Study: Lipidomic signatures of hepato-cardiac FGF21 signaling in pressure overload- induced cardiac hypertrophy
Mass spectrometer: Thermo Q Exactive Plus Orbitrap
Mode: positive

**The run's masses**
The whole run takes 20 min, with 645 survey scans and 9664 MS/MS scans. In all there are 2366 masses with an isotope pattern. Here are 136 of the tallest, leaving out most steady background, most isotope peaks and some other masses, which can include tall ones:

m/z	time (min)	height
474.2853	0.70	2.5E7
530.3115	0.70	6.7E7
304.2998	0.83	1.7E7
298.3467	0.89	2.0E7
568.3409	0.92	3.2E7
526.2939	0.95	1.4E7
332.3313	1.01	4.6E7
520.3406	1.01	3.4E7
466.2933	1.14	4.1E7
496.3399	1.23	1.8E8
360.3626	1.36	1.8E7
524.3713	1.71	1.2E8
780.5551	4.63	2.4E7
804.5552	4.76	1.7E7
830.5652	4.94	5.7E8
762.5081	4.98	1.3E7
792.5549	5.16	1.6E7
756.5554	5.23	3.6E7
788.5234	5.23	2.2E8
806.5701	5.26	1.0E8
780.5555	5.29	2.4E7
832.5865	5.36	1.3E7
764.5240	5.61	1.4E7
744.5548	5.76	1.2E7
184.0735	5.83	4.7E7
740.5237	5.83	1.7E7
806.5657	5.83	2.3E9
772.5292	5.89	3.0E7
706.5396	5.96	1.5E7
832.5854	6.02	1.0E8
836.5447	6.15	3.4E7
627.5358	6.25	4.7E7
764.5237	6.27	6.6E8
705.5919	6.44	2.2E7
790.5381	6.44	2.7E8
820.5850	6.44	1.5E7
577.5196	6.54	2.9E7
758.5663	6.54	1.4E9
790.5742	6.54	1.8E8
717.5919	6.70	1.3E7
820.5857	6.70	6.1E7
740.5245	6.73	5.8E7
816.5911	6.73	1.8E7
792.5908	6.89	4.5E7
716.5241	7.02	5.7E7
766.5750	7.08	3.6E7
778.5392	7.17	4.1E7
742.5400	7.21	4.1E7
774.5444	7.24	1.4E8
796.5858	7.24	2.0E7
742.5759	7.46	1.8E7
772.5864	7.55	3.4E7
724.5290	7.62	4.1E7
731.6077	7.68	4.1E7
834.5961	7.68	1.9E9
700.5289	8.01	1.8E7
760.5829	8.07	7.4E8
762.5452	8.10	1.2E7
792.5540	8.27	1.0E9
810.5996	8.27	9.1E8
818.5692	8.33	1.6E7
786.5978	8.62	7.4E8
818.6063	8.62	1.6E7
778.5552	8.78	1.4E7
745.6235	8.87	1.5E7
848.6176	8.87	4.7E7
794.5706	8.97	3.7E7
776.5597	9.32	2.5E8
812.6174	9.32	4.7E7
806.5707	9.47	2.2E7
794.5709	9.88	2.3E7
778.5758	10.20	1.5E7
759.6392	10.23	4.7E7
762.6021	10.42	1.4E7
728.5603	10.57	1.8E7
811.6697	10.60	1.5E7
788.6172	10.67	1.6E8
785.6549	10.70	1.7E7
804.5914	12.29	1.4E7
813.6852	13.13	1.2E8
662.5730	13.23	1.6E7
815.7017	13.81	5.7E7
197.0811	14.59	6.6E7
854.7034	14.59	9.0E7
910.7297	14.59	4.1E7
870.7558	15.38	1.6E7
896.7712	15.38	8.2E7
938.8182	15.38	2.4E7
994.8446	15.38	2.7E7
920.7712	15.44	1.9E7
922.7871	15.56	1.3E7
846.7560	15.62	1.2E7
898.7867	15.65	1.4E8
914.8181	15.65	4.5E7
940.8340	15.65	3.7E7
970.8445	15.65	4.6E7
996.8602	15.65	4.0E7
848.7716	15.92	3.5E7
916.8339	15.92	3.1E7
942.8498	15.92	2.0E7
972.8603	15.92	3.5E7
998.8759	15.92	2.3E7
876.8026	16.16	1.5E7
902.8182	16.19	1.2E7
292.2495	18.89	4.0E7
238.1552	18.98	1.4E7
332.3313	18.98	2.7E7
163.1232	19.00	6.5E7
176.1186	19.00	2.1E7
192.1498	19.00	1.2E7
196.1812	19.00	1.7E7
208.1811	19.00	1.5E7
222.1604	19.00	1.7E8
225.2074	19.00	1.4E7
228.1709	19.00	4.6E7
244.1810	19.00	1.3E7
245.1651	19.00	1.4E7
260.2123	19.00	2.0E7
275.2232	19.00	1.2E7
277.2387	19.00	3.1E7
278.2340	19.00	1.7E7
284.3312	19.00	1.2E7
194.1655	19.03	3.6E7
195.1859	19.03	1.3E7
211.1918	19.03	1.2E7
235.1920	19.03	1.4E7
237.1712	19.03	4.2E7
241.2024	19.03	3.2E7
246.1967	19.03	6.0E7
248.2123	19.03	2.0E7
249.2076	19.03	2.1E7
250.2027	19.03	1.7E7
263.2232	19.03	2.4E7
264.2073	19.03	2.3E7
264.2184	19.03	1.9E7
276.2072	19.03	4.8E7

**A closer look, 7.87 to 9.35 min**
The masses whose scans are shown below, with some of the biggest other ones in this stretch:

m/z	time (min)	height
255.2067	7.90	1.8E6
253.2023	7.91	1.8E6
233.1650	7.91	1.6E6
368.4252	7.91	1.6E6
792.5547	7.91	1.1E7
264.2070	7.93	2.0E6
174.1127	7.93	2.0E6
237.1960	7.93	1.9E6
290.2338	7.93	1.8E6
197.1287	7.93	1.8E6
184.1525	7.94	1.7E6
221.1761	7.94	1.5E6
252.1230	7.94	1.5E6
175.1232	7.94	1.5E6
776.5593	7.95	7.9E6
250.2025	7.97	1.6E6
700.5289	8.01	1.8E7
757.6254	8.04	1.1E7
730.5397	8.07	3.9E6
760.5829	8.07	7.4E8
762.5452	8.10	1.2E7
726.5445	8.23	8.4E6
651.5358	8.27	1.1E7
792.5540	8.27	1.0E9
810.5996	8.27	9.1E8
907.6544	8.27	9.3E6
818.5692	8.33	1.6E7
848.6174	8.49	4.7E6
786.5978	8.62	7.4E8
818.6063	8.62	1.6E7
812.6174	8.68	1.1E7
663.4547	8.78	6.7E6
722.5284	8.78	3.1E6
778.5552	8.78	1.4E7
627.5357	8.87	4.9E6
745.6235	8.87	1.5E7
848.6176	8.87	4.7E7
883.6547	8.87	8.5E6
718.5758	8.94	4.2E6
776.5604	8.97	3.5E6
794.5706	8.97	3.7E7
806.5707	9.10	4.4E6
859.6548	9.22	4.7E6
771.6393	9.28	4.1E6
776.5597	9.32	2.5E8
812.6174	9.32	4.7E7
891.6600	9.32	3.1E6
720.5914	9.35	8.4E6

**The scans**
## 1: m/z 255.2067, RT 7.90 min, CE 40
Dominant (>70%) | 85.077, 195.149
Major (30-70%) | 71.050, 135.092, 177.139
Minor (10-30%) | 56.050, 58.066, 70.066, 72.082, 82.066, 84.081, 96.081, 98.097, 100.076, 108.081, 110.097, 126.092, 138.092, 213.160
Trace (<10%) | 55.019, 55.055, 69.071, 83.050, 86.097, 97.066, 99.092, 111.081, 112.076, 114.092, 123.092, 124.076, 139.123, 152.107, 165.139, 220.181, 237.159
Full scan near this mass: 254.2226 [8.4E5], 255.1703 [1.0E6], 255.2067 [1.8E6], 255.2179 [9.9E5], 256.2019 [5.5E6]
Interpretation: Small ions: 126.092 C7H12NO+, 123.092 C7H11N2+, 114.092 C6H12NO+, 112.076 C6H10NO+, 111.081 C7H11O+, 110.097 C7H12N+, 108.081 C7H10N+, 100.076 C5H10NO+, 99.092 C5H11N2+, 98.097 C6H12N+, 97.066 C6H9O+, 96.081 C6H10N+, 86.097 C5H12N+, 85.077 C4H9N2+, 84.081 C5H10N+, 83.050 C5H7O+, 82.066 C5H8N+, 72.082 C4H10N+, 71.050 C4H7O+, 70.066 C4H8N+, 69.071 C5H9+. Commonly read as 70.066 (proline immonium), though other structures fit. The spectrum may be mixed.

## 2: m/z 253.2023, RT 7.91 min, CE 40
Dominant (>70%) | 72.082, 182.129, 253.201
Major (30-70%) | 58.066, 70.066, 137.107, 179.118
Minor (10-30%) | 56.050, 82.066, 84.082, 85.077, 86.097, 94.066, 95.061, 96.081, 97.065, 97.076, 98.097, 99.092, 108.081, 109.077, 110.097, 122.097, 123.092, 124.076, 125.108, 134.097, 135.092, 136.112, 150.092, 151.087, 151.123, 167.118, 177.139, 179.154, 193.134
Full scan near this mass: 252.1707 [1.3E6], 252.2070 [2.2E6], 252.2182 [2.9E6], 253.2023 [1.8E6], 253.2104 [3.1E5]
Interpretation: Small ions: 125.108 C7H13N2+, 124.076 C7H10NO+, 123.092 C7H11N2+, 110.097 C7H12N+, 109.077 C6H9N2+, 108.081 C7H10N+, 99.092 C5H11N2+, 98.097 C6H12N+, 97.076 C5H9N2+, 96.081 C6H10N+, 95.061 C5H7N2+, 94.066 C6H8N+, 86.097 C5H12N+, 85.077 C4H9N2+, 84.082 C5H10N+, 82.066 C5H8N+, 72.082 C4H10N+, 70.066 C4H8N+. Commonly read as 86.097 (leucine or isoleucine immonium), 84.082 (lysine or pipecolate immonium), 70.066 (proline immonium), though other structures fit. The spectrum may be mixed.

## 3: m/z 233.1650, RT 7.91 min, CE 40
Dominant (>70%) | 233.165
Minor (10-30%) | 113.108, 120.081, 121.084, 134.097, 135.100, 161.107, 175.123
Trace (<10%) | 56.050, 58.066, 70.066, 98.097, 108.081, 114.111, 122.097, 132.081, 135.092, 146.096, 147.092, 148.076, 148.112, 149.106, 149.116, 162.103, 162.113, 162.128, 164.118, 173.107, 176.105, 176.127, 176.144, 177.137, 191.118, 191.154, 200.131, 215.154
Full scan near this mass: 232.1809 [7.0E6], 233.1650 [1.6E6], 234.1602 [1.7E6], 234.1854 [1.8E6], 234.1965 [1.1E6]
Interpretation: Ion formula probably C14H21N2O+. This spectrum alone may not be enough to confirm it. Confidence 0.83. The spectrum may be mixed.
Assigned peaks:
- m/z 233.165 C14H21N2O+ precursor
- m/z 200.131 C13H16N2+•
- m/z 176.144 C12H18N+ (loss of C2H3NO)
- m/z 175.123 C11H15N2+ (loss of C3H6O)
- m/z 162.128 C11H16N+ (loss of C3H5NO)
- m/z 161.107 C10H13N2+ (loss of C4H8O)
- m/z 148.112 C10H14N+ (loss of C4H7NO)
- m/z 148.076 C9H10NO+ (loss of C5H11N)
- m/z 147.092 C9H11N2+ (loss of C5H10O)
- m/z 146.096 C10H12N+ (loss of C4H9NO)
- m/z 132.081 C9H10N+ (loss of C5H11NO)
- m/z 113.108 C6H13N2+ (loss of C8H8O)
- m/z 108.081 C7H10N+ (loss of C7H11NO)
- m/z 98.097 C6H12N+ (loss of C8H9NO)
- m/z 70.066 C4H8N+ (loss of C10H13NO)
- m/z 58.066 C3H8N+ (loss of C11H13NO)
- m/z 56.050 C3H6N+ (loss of C11H15NO)

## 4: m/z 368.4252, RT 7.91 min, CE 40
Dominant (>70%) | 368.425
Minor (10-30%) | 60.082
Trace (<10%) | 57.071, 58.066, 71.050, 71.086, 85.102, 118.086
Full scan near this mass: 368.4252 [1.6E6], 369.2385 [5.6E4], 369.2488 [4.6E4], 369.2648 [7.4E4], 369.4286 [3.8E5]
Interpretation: Likely docosyl(trimethyl)azanium, CCCCCCCCCCCCCCCCCCCCCC[N+](C)(C)C or a close isomer (C25H54N, [M]+). Confidence 0.78.
Assigned peaks:
- m/z 368.425 C25H54N+ precursor
- m/z 71.086 C5H11+
- m/z 60.082 C3H10N+
- m/z 58.066 C3H8N+
- m/z 57.071 C4H9+

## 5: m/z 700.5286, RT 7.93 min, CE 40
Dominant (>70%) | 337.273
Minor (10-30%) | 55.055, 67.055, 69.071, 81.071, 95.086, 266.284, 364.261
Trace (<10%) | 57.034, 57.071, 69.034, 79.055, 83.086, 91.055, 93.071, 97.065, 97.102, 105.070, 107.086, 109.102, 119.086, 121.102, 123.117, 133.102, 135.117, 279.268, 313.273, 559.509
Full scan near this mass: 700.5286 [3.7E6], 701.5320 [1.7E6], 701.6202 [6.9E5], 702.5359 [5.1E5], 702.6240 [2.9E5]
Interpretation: Composition C39H75NO7P+; not identified further.

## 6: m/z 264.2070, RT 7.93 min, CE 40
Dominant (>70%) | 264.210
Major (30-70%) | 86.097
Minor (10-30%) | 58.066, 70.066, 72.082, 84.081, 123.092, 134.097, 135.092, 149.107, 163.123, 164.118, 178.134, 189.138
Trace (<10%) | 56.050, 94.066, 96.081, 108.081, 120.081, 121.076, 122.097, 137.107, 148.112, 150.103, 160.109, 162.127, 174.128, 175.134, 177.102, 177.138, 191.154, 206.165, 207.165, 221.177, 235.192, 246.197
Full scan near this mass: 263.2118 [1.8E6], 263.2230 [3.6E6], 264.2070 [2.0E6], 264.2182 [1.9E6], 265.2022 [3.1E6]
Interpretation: Small ions: 150.103 C8H12N3+, 148.112 C10H14N+, 123.092 C7H11N2+, 121.076 C7H9N2+, 108.081 C7H10N+, 96.081 C6H10N+, 94.066 C6H8N+, 86.097 C5H12N+, 84.081 C5H10N+, 72.082 C4H10N+, 70.066 C4H8N+, 56.050 C3H6N+. Commonly read as 86.097 (leucine or isoleucine immonium), 84.081 (lysine or pipecolate immonium), 70.066 (proline immonium), though other structures fit. The spectrum may be mixed.

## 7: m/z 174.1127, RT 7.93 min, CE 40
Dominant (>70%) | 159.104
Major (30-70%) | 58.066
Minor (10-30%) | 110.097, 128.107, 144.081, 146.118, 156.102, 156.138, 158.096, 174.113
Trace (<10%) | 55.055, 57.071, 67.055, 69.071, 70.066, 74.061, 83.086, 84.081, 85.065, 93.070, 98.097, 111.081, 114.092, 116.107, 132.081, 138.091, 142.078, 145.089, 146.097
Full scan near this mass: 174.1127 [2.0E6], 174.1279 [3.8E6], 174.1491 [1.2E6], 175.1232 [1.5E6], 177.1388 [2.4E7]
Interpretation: Likely formula C8H15NO3 ([M+H]+, ion C8H16NO3+). The spectrum may be mixed.

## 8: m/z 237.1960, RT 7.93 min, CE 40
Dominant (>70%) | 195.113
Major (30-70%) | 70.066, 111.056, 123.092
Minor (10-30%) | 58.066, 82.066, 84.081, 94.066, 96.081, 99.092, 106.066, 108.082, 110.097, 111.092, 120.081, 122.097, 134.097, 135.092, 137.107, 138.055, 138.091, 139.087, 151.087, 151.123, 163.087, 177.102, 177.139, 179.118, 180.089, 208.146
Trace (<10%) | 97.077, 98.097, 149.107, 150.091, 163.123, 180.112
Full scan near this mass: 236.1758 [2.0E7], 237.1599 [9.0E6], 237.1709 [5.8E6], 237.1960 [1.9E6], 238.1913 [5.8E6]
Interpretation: Small ions: 123.092 C7H11N2+, 111.092 C6H11N2+, 111.056 C5H7N2O+, 110.097 C7H12N+, 108.082 C7H10N+, 106.066 C7H8N+, 99.092 C5H11N2+, 98.097 C6H12N+, 97.077 C5H9N2+, 96.081 C6H10N+, 94.066 C6H8N+, 84.081 C5H10N+, 82.066 C5H8N+, 70.066 C4H8N+. Commonly read as 84.081 (lysine or pipecolate immonium), 70.066 (proline immonium), though other structures fit. The spectrum may be mixed.

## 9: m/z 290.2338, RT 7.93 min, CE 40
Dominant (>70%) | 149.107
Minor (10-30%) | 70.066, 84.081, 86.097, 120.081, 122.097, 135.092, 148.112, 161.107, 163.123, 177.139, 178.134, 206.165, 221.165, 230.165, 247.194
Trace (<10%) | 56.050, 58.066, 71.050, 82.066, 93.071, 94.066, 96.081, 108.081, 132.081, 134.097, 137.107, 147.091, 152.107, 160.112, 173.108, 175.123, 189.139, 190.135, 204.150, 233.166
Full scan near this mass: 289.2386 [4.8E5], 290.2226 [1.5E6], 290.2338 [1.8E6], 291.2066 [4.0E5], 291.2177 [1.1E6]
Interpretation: Small ions: 173.108 C11H13N2+, 137.107 C8H13N2+, 86.097 C5H12N+, 84.081 C5H10N+, 82.066 C5H8N+, 71.050 C4H7O+, 70.066 C4H8N+. Commonly read as 70.066 (proline immonium), though other structures fit. The spectrum may be mixed.

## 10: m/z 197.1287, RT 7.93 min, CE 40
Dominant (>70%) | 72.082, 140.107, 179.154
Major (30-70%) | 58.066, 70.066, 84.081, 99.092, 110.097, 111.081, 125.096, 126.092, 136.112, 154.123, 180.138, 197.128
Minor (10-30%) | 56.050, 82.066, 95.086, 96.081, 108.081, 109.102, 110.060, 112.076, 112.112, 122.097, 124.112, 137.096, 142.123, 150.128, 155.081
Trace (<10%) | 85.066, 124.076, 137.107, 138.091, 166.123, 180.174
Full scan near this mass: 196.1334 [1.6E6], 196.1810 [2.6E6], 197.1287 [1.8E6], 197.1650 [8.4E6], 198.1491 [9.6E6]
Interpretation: Ion formula probably C10H17N2O2+. Confidence 0.70. The spectrum may be mixed.
Assigned peaks:
- m/z 197.128 C10H17N2O2+ precursor
- m/z 154.123 C9H16NO+ (loss of HNCO)
- m/z 142.123 C8H16NO+ (loss of C2HNO)
- m/z 140.107 C8H14NO+ (loss of C2H3NO)
- m/z 138.091 C8H12NO+ (loss of C2H5NO)
- m/z 137.107 C8H13N2+ (loss of C2H4O2)
- m/z 137.096 C9H13O+ (loss of CH4N2O)
- m/z 136.112 C9H14N+ (loss of CH3NO2)
- m/z 126.092 C7H12NO+ (loss of C3H5NO)
- m/z 125.096 C8H13O+ (loss of C2H4N2O)
- m/z 124.112 C8H14N+ (loss of C2H3NO2)
- m/z 124.076 C7H10NO+ (loss of C3H7NO)
- m/z 112.112 C7H14N+ (loss of C3H3NO2)
- m/z 112.076 C6H10NO+ (loss of C4H7NO)
- m/z 111.081 C7H11O+ (loss of C3H6N2O)
- m/z 110.097 C7H12N+ (loss of C3H5NO2)
- m/z 110.060 C6H8NO+ (loss of C4H9NO)
- m/z 109.102 C8H13+ (loss of C2H4N2O2)
- m/z 108.081 C7H10N+ (loss of C3H7NO2)
- m/z 99.092 C5H11N2+ (loss of C5H6O2)
- m/z 96.081 C6H10N+ (loss of C4H7NO2)
- m/z 95.086 C7H11+ (loss of C3H6N2O2)
- m/z 85.066 C5H9O+ (loss of C5H8N2O)
- m/z 84.081 C5H10N+ (loss of C5H7NO2)
- m/z 82.066 C5H8N+ (loss of C5H9NO2)
- m/z 72.082 C4H10N+ (loss of C6H7NO2)
- m/z 70.066 C4H8N+ (loss of C6H9NO2)
- m/z 58.066 C3H8N+ (loss of C7H9NO2)
- m/z 56.050 C3H6N+ (loss of C7H11NO2)

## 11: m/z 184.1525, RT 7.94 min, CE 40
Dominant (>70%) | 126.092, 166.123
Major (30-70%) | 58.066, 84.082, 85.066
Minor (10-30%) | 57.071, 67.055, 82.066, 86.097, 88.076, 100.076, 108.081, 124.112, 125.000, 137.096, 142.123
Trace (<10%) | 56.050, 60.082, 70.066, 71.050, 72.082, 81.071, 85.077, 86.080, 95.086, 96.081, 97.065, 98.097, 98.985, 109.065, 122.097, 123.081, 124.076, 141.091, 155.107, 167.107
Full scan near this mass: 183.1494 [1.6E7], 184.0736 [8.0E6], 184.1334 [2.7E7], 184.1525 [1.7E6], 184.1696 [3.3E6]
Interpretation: Ion formula probably C10H19N2O+. The selected precursor is its M+1 isotope peak. Confidence 0.59. The spectrum may be mixed.

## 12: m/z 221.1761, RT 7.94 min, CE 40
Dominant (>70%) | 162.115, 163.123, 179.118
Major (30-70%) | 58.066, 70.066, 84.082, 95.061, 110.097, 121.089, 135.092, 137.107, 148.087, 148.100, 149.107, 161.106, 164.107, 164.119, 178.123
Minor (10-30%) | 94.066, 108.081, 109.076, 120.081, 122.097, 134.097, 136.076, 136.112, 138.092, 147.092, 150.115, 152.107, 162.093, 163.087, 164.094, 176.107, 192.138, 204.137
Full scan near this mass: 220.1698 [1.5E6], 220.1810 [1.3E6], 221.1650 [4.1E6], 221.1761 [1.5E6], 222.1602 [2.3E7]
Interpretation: Composition C12H21N4+; not identified further. Another ion of the same compound would help confirm this. Confidence 0.96. The spectrum may be mixed.
Assigned peaks:
- m/z 192.138 C10H16N4+•
- m/z 178.123 C9H14N4+•
- m/z 164.119 C9H14N3+ (loss of C3H7N)
- m/z 164.107 C8H12N4+•
- m/z 163.123 C10H15N2+ (loss of C2H6N2)
- m/z 162.115 C10H14N2+•
- m/z 152.107 C7H12N4+•
- m/z 150.115 C9H14N2+•
- m/z 149.107 C9H13N2+ (loss of C3H8N2)
- m/z 148.100 C9H12N2+•
- m/z 148.087 C8H10N3+ (loss of C4H11N)
- m/z 147.092 C9H11N2+ (loss of C3H10N2)
- m/z 137.107 C8H13N2+ (loss of C4H8N2)
- m/z 136.112 C9H14N+ (loss of C3H7N3)
- m/z 136.076 C6H8N4+•
- m/z 121.089 C8H11N+•
- m/z 110.097 C7H12N+ (loss of C5H9N3)
- m/z 109.076 C6H9N2+ (loss of C6H12N2)
- m/z 108.081 C7H10N+ (loss of C5H11N3)
- m/z 95.061 C5H7N2+ (loss of C7H14N2)
- m/z 94.066 C6H8N+ (loss of C6H13N3)
- m/z 84.082 C5H10N+ (loss of C7H11N3)
- m/z 70.066 C4H8N+ (loss of C8H13N3)
- m/z 58.066 C3H8N+ (loss of C9H13N3)

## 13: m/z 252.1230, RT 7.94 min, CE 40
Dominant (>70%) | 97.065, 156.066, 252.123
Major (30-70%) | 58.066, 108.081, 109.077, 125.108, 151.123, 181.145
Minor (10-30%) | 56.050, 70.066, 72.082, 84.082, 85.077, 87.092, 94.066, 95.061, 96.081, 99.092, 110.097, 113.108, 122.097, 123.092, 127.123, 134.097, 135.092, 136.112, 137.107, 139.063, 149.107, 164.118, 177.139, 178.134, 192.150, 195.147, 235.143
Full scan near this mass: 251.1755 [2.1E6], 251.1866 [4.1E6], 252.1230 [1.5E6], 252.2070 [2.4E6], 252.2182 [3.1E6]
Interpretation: Ion formula probably C13H18NO4+. This spectrum alone may not be enough to confirm it. The spectrum may be mixed.

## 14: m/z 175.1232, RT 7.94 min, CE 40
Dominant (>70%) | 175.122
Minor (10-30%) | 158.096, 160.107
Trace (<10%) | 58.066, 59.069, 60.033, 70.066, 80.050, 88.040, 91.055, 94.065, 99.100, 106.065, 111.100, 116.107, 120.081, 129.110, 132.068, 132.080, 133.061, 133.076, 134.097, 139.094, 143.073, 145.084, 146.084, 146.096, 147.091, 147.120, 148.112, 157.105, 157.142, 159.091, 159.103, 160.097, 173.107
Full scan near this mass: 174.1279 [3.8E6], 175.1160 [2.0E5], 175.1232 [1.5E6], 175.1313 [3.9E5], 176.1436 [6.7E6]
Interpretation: Mass differences fit NH3 to 158.096, C2H4 to 147.091. Small ions: 106.065 C7H8N+, 80.050 C5H6N+.

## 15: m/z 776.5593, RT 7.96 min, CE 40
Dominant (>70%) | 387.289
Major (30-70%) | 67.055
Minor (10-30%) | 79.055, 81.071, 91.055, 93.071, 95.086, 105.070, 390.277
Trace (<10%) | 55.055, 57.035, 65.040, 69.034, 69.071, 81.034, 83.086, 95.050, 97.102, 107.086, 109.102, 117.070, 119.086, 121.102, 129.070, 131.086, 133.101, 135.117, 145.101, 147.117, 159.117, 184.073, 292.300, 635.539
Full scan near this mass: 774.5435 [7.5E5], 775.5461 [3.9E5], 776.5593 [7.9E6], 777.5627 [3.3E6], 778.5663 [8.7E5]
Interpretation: Composition C45H79NO7P+; not identified further. Confidence 0.95.
Assigned peaks:
- m/z 145.101 C11H13+
- m/z 133.101 C10H13+
- m/z 131.086 C10H11+
- m/z 121.102 C9H13+
- m/z 119.086 C9H11+
- m/z 117.070 C9H9+
- m/z 109.102 C8H13+
- m/z 107.086 C8H11+
- m/z 105.070 C8H9+
- m/z 95.086 C7H11+
- m/z 93.071 C7H9+
- m/z 91.055 C7H7+
- m/z 81.071 C6H9+
- m/z 79.055 C6H7+
- m/z 69.071 C5H9+
- m/z 67.055 C5H7+
- m/z 55.055 C4H7+

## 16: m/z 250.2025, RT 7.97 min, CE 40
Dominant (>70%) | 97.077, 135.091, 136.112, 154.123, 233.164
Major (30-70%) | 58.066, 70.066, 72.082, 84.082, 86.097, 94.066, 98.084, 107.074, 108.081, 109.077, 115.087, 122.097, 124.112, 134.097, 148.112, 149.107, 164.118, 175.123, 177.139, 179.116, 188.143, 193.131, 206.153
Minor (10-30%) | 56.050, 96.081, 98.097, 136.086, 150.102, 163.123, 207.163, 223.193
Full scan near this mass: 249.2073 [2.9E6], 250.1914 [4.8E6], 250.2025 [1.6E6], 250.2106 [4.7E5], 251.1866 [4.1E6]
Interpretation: Small ions: 109.077 C6H9N2+, 97.077 C5H9N2+, 86.097 C5H12N+, 72.082 C4H10N+. Commonly read as 86.097 (leucine or isoleucine immonium), though other structures fit. The spectrum may be mixed.

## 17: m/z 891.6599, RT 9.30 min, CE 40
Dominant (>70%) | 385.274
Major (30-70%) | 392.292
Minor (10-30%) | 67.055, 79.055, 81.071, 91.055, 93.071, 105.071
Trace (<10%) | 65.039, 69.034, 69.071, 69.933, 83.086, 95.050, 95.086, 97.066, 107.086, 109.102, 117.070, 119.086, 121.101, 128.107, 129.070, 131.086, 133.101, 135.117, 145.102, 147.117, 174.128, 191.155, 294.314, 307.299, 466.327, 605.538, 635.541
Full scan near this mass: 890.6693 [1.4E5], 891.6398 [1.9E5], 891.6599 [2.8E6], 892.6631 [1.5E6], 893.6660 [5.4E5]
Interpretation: A weak lead: PE 46:7, C51H88NO8P, [M+NH4]+. Confidence 0.52.
Assigned peaks:
- m/z 385.274 C18H42O6P+
- m/z 191.155 C12H19N2+
- m/z 131.086 C10H11+
- m/z 121.101 C9H13+
- m/z 119.086 C9H11+
- m/z 117.070 C9H9+
- m/z 107.086 C8H11+
- m/z 105.071 C8H9+
- m/z 95.086 C7H11+
- m/z 95.050 C6H7O+
- m/z 93.071 C7H9+
- m/z 91.055 C7H7+
- m/z 81.071 C6H9+
- m/z 79.055 C6H7+
- m/z 69.071 C5H9+
- m/z 67.055 C5H7+

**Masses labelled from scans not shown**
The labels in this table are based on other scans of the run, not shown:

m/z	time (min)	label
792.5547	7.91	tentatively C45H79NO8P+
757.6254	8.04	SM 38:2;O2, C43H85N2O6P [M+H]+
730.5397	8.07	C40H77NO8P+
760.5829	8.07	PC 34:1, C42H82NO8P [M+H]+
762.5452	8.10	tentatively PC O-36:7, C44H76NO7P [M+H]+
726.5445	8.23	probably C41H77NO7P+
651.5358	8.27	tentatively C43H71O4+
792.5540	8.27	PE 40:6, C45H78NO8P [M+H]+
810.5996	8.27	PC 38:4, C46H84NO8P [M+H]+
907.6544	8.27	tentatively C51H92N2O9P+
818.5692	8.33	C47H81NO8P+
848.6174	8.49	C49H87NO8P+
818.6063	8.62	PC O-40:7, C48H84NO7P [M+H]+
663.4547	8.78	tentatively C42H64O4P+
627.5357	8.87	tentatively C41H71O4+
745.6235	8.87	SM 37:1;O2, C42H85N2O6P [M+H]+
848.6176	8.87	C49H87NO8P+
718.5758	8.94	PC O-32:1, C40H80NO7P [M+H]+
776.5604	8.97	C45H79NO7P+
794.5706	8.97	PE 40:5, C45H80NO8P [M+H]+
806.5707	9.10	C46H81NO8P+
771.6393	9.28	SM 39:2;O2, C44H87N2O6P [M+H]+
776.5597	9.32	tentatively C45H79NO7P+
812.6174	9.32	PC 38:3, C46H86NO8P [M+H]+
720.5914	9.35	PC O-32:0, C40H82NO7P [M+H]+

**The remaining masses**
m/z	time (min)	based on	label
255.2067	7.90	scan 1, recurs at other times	unknown (perhaps background, or a peak's tail)
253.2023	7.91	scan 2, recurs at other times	unknown (perhaps background, or a peak's tail)
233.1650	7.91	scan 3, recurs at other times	tentatively C14H21N2O+ (the spectrum may be mixed) (perhaps background, or a peak's tail)
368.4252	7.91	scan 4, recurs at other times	likely docosyl(trimethyl)azanium or an isomer, C25H54N [M]+, usually a lab contaminant (perhaps background, or a peak's tail)
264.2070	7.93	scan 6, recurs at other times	unknown (perhaps background, or a peak's tail)
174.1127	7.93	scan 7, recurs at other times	probably C8H15NO3 [M+H]+ (the spectrum may be mixed) (perhaps background, or a peak's tail)
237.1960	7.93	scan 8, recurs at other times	unknown (perhaps background, or a peak's tail)
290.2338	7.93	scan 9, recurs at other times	unknown (perhaps background, or a peak's tail)
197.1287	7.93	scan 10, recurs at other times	tentatively C10H17N2O2+ (the spectrum may be mixed) (perhaps background, or a peak's tail)
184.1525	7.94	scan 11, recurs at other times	perhaps an isotope peak of C10H19N2O+ (perhaps background, or a peak's tail)
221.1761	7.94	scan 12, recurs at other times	probably C12H21N4+ (the spectrum may be mixed) (perhaps background, or a peak's tail)
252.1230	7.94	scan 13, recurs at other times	tentatively C13H18NO4+ (the spectrum may be mixed) (perhaps background, or a peak's tail)
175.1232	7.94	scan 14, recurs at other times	unknown (perhaps background, or a peak's tail)
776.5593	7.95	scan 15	C45H79NO7P+
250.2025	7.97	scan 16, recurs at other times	unknown (perhaps background, or a peak's tail)
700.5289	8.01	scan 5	probably C39H75NO7P+
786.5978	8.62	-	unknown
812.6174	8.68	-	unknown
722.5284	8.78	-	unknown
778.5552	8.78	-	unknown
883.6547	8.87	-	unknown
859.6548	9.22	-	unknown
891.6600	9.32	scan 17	tentatively PE 46:7, C51H88NO8P [M+NH4]+